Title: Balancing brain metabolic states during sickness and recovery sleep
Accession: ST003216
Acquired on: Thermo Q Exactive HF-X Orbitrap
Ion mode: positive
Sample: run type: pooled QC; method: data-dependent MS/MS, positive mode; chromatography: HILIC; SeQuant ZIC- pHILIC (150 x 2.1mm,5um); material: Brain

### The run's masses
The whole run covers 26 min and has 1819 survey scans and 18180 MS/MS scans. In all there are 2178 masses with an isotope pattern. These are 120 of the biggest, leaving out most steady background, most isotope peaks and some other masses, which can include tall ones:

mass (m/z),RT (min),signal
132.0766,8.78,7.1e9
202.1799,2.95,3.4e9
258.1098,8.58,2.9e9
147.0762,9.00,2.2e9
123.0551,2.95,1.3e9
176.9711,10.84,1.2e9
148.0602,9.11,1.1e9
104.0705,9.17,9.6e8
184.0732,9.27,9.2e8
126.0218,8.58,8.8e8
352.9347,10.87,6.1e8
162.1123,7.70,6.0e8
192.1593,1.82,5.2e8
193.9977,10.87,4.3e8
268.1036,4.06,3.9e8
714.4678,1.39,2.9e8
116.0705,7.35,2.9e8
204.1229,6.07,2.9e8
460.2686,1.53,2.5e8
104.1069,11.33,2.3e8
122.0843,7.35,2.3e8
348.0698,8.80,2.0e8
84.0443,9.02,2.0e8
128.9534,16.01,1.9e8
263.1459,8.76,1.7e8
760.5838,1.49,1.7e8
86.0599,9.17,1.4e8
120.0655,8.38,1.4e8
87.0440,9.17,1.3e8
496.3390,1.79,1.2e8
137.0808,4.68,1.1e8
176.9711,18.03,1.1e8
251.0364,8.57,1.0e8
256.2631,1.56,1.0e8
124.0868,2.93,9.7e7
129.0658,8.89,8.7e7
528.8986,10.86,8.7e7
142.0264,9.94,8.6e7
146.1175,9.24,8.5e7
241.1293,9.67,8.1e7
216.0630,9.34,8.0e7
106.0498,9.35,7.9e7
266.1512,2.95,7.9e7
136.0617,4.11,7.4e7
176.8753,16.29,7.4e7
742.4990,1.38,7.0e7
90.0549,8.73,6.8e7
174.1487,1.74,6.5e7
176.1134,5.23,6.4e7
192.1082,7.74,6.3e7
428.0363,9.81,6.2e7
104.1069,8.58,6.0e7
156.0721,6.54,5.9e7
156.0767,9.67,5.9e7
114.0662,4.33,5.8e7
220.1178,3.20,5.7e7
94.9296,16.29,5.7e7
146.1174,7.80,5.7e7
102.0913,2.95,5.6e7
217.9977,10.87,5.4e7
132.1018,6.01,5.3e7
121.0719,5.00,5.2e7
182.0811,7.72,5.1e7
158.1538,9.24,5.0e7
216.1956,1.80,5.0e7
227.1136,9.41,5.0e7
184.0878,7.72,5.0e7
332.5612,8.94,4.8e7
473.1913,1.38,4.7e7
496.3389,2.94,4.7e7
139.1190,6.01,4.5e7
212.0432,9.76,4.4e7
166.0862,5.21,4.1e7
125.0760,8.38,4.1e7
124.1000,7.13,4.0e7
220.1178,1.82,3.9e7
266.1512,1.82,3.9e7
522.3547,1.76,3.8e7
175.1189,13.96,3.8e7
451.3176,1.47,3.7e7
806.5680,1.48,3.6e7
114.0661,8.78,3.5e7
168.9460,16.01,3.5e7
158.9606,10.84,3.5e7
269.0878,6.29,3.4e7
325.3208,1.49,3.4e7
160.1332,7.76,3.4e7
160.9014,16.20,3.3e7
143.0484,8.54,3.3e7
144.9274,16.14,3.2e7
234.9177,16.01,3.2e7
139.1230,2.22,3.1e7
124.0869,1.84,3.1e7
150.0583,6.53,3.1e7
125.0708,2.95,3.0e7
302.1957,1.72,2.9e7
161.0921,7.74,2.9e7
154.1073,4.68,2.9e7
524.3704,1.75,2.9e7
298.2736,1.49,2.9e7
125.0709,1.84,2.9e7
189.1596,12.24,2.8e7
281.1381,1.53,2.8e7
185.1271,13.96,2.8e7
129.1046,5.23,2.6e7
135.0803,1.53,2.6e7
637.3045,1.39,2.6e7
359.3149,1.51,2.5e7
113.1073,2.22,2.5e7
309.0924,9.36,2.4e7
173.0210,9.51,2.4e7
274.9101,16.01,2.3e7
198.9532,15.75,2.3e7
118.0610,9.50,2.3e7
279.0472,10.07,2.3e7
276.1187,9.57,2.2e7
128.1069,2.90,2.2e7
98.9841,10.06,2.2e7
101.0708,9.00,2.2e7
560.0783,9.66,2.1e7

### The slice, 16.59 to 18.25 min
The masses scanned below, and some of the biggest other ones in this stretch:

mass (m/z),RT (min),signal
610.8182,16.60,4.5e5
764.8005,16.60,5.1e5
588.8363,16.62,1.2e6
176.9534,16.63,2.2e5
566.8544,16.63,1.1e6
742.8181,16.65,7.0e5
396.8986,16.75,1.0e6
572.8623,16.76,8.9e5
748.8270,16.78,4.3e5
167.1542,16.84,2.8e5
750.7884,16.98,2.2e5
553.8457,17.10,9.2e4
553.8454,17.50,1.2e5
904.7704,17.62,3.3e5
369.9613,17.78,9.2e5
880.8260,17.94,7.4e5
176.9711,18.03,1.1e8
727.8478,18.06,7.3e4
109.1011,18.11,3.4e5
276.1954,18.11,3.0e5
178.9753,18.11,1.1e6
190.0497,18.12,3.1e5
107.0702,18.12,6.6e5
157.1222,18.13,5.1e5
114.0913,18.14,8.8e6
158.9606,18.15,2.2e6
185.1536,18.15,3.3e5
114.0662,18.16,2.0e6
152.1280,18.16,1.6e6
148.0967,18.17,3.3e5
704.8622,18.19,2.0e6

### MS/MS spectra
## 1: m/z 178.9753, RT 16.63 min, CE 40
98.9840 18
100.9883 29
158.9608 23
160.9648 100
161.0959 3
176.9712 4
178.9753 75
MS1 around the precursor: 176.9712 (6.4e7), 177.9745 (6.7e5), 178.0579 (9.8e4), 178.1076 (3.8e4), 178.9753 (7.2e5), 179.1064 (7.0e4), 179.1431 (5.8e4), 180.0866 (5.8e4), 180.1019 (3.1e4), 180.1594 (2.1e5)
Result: Reads as inorganic or metal-containing ion. Confidence 0.80.

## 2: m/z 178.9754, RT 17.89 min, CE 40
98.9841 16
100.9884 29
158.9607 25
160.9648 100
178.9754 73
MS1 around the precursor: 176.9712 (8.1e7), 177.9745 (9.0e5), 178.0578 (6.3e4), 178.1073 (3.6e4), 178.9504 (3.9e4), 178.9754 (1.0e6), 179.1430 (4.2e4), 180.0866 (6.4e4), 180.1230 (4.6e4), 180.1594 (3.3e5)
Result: Reads as inorganic or metal-containing ion. Confidence 0.80.

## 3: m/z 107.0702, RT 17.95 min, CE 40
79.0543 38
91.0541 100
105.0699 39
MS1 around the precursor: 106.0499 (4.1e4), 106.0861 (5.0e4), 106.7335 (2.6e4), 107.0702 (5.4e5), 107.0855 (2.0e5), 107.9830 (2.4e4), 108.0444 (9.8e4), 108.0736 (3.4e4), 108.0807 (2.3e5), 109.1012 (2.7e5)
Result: Ion C4H11O3+, likely [M+H]+ of C4H10O3; structure open.

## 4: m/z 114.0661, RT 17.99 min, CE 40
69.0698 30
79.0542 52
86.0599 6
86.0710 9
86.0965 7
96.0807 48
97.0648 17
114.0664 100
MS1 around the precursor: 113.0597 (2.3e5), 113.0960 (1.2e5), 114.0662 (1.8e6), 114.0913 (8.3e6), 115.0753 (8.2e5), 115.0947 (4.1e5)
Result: Ion formula C4H8N3O+; adduct and structure open. A better scan would help confirm this. The spectrum may be mixed.

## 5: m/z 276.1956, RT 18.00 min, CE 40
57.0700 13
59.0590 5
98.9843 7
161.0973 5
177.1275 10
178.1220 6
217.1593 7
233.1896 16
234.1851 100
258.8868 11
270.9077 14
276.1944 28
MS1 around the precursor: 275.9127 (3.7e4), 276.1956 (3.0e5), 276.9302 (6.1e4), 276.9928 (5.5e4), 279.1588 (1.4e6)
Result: Assigned ions: 234.1851 C15H24NO+, 233.1896 C16H25O+, 217.1593 C15H21O+, 178.1220 C11H16NO+, 177.1275 C12H17O+, 57.0700 C4H9+. Ion formula C17H26NO2+; adduct and structure open. Confidence 0.93.
Candidates for C17H25NO2 [M+H]+, with the chance of each: 0.10 CC(C)(C)c1cc(C2CC(=O)N2)cc(C(C)(C)C)c1O (in silico) | 0.03 3-(3,5-ditert-butyl-2-hydroxyphenyl)prop-2-enamide, CC(C)(C)c1cc(C=CC(N)=O)c(O)c(C(C)(C)C)c1 | 0.87 not listed

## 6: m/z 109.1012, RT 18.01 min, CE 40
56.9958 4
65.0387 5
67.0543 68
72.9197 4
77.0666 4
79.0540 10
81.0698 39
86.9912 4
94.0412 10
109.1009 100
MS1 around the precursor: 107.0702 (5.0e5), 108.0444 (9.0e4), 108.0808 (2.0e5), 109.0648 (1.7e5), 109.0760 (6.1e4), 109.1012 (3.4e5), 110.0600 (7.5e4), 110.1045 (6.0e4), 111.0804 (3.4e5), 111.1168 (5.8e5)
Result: Fragments: 81.0698 C6H9+, 79.0540 C6H7+, 67.0543 C5H7+, 65.0387 C5H5+. Ion formula C8H13+; adduct and structure open. Confidence 1.00.

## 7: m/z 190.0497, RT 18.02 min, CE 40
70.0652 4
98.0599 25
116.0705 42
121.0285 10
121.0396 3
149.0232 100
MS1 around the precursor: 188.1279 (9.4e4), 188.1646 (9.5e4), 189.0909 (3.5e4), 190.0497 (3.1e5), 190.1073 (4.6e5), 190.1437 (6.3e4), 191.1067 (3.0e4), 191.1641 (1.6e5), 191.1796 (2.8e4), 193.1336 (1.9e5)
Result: Fragments: 149.0232 C8H5O3+, 121.0285 C7H5O2+. Ion formula probably C10H8NO3+. Confidence 0.86. The spectrum may be mixed.

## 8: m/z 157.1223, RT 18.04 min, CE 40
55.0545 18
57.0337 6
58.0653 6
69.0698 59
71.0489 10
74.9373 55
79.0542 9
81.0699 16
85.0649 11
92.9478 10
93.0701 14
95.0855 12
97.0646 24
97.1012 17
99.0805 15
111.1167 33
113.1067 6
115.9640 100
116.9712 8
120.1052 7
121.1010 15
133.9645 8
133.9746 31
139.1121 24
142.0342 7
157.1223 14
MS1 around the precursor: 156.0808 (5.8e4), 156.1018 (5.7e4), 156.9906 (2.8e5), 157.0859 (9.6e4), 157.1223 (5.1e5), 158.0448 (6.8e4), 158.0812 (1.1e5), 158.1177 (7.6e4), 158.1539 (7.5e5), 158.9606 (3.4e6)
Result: Losses from the precursor: H2O to 139.1121, 2 H2O to 121.1010, CH2O2 to 111.1167, C2H4O2 to 97.1012. Assigned product ions: 111.1167 C8H15+, 97.0646 C6H9O+, 69.0698 C5H9+. Ion C9H17O2+, likely [M+H]+ of C9H16O2; structure open. Confidence 0.95.
Candidates for C9H16O2 [M+H]+, with the chance of each: 0.07 Delta-nonalactone, CCCCC1CCCC(=O)O1 | 0.07 Hept-trans-2-en-1-yl acetate, CCCCC=CCOC(C)=O | 0.04 hex-2-en-1-yl propanoate, CCCC=CCOC(=O)CC | 0.03 Allyl hexanoate, C=CCOC(=O)CCCCC | 0.79 not listed

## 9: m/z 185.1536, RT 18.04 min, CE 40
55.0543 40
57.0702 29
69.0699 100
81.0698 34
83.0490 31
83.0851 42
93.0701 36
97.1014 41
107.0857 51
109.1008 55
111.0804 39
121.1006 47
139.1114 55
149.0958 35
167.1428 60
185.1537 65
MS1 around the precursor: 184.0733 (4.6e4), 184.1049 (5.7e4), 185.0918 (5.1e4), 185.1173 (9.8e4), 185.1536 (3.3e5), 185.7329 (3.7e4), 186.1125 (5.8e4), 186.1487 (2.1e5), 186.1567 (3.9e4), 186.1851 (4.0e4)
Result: Fragments: 167.1428 C11H19O+, 139.1114 C9H15O+, 69.0699 C5H9+. Ion C11H21O2+, likely [M+H]+ of C11H20O2; structure open. Confidence 0.99.
Candidates for C11H20O2 [M+H]+, with the chance of each: 0.22 CCCCCCC1(C)CCC(=O)O1 | 0.05 delta-Undecalactone, CCCCCCC1CCCC(=O)O1 | 0.04 2-Nonenyl acetate, CCCCCCC=CCOC(C)=O | 0.03 Undecane-2,3-dione, CCCCCCCCC(=O)C(C)=O | 0.66 not listed

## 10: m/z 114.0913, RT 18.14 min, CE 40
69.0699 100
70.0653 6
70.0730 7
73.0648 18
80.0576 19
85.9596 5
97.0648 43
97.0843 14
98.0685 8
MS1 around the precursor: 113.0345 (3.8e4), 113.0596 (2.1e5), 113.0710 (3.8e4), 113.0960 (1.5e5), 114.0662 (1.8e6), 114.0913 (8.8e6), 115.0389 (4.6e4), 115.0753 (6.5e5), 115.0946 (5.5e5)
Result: Assigned product ions: 97.0648 C6H9O+, 73.0648 C4H9O+, 69.0699 C5H9+. Ion formula C6H12NO+; adduct and structure open. Confidence 1.00.

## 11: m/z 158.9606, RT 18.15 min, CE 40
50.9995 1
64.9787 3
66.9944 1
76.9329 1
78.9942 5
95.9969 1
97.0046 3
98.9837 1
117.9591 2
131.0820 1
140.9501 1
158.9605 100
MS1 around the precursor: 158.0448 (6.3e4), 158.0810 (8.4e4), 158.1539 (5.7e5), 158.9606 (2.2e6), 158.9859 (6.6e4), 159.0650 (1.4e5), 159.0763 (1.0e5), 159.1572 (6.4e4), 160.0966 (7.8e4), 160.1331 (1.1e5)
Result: Ion formula CH5O5P2+; adduct and structure open. Another ion of the same compound would help confirm this. Confidence 0.97.

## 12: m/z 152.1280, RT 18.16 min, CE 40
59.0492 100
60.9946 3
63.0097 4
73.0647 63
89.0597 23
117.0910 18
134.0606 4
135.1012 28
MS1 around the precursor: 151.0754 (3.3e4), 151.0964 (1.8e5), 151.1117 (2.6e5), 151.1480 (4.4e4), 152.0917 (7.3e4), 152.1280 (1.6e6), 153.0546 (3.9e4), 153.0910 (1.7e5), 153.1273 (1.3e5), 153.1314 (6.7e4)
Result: Assigned product ions: 73.0647 C4H9O+, 59.0492 C3H7O+. Ion C6H18NO3+, likely [M+NH4]+ of C6H14O3; structure open. Confidence 0.96. Likely class: Organooxygen compounds.

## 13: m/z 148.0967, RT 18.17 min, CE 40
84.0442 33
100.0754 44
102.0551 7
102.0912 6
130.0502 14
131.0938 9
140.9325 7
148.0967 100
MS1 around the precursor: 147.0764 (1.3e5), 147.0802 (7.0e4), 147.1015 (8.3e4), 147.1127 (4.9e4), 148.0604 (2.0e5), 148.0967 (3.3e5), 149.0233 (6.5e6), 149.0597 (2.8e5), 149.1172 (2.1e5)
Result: Fragment formulas: 102.0551 C4H8NO2+, 100.0754 C5H10NO+, 84.0442 C4H6NO+. Ion formula C6H14NO3+; adduct and structure open. Confidence 1.00.

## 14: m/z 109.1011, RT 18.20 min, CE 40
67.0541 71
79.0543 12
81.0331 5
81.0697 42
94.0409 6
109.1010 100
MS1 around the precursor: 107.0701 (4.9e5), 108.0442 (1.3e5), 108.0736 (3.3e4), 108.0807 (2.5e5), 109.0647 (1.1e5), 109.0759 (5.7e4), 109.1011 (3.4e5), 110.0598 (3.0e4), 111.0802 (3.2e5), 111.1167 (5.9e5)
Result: Fragments: 81.0697 C6H9+, 79.0543 C6H7+, 67.0541 C5H7+. Ion formula C8H13+; adduct and structure open. Confidence 1.00.

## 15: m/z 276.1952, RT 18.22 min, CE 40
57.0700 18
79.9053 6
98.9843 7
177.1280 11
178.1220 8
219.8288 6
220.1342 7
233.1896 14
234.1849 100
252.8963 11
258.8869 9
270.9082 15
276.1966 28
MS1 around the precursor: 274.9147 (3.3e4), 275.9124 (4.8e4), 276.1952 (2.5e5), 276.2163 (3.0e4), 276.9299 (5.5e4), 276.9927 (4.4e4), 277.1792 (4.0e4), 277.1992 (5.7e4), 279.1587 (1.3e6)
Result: Fragment formulas: 234.1849 C15H24NO+, 233.1896 C16H25O+, 177.1280 C12H17O+, 57.0700 C4H9+. Ion formula C17H26NO2+; adduct and structure open. Confidence 0.93.
Candidates for C17H25NO2 [M+H]+, with the chance of each: 0.10 CC(C)(C)c1cc(C2CC(=O)N2)cc(C(C)(C)C)c1O (in silico) | 0.03 3-(3,5-ditert-butyl-2-hydroxyphenyl)prop-2-enamide, CC(C)(C)c1cc(C=CC(N)=O)c(O)c(C(C)(C)C)c1 | 0.87 not listed

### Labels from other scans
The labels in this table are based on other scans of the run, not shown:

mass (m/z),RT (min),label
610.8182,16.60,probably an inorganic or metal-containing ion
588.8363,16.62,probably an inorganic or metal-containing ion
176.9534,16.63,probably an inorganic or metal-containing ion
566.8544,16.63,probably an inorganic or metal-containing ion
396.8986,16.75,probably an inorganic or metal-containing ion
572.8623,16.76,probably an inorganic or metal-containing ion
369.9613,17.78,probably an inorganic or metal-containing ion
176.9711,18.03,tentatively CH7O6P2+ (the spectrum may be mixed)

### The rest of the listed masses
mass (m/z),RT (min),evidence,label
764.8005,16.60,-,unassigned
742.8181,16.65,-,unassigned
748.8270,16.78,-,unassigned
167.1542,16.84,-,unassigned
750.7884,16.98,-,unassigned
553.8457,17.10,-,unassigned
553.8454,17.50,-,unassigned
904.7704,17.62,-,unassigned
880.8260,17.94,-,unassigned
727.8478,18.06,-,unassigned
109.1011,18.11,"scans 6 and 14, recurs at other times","C8H13+ (perhaps background, or a peak's tail)"
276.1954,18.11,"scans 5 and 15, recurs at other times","C17H26NO2+ (perhaps background, or a peak's tail)"
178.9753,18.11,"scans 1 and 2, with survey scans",probably an isotope peak of 176.9711
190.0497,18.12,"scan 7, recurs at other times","tentatively C10H8NO3+ (the spectrum may be mixed) (perhaps background, or a peak's tail)"
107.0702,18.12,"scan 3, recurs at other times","probably C4H10O3 [M+H]+ (perhaps background, or a peak's tail)"
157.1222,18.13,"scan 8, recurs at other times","probably C9H16O2 [M+H]+ (perhaps background, or a peak's tail)"
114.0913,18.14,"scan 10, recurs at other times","C6H12NO+ (perhaps background, or a peak's tail)"
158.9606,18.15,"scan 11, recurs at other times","probably CH5O5P2+ (perhaps background, or a peak's tail)"
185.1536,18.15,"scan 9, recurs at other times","probably C11H20O2 [M+H]+ (perhaps background, or a peak's tail)"
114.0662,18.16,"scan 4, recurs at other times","probably C4H8N3O+ (the spectrum may be mixed) (perhaps background, or a peak's tail)"
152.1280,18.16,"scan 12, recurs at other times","probably C6H14O3 [M+NH4]+ (perhaps background, or a peak's tail)"
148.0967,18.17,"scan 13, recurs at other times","C6H14NO3+ (perhaps background, or a peak's tail)"
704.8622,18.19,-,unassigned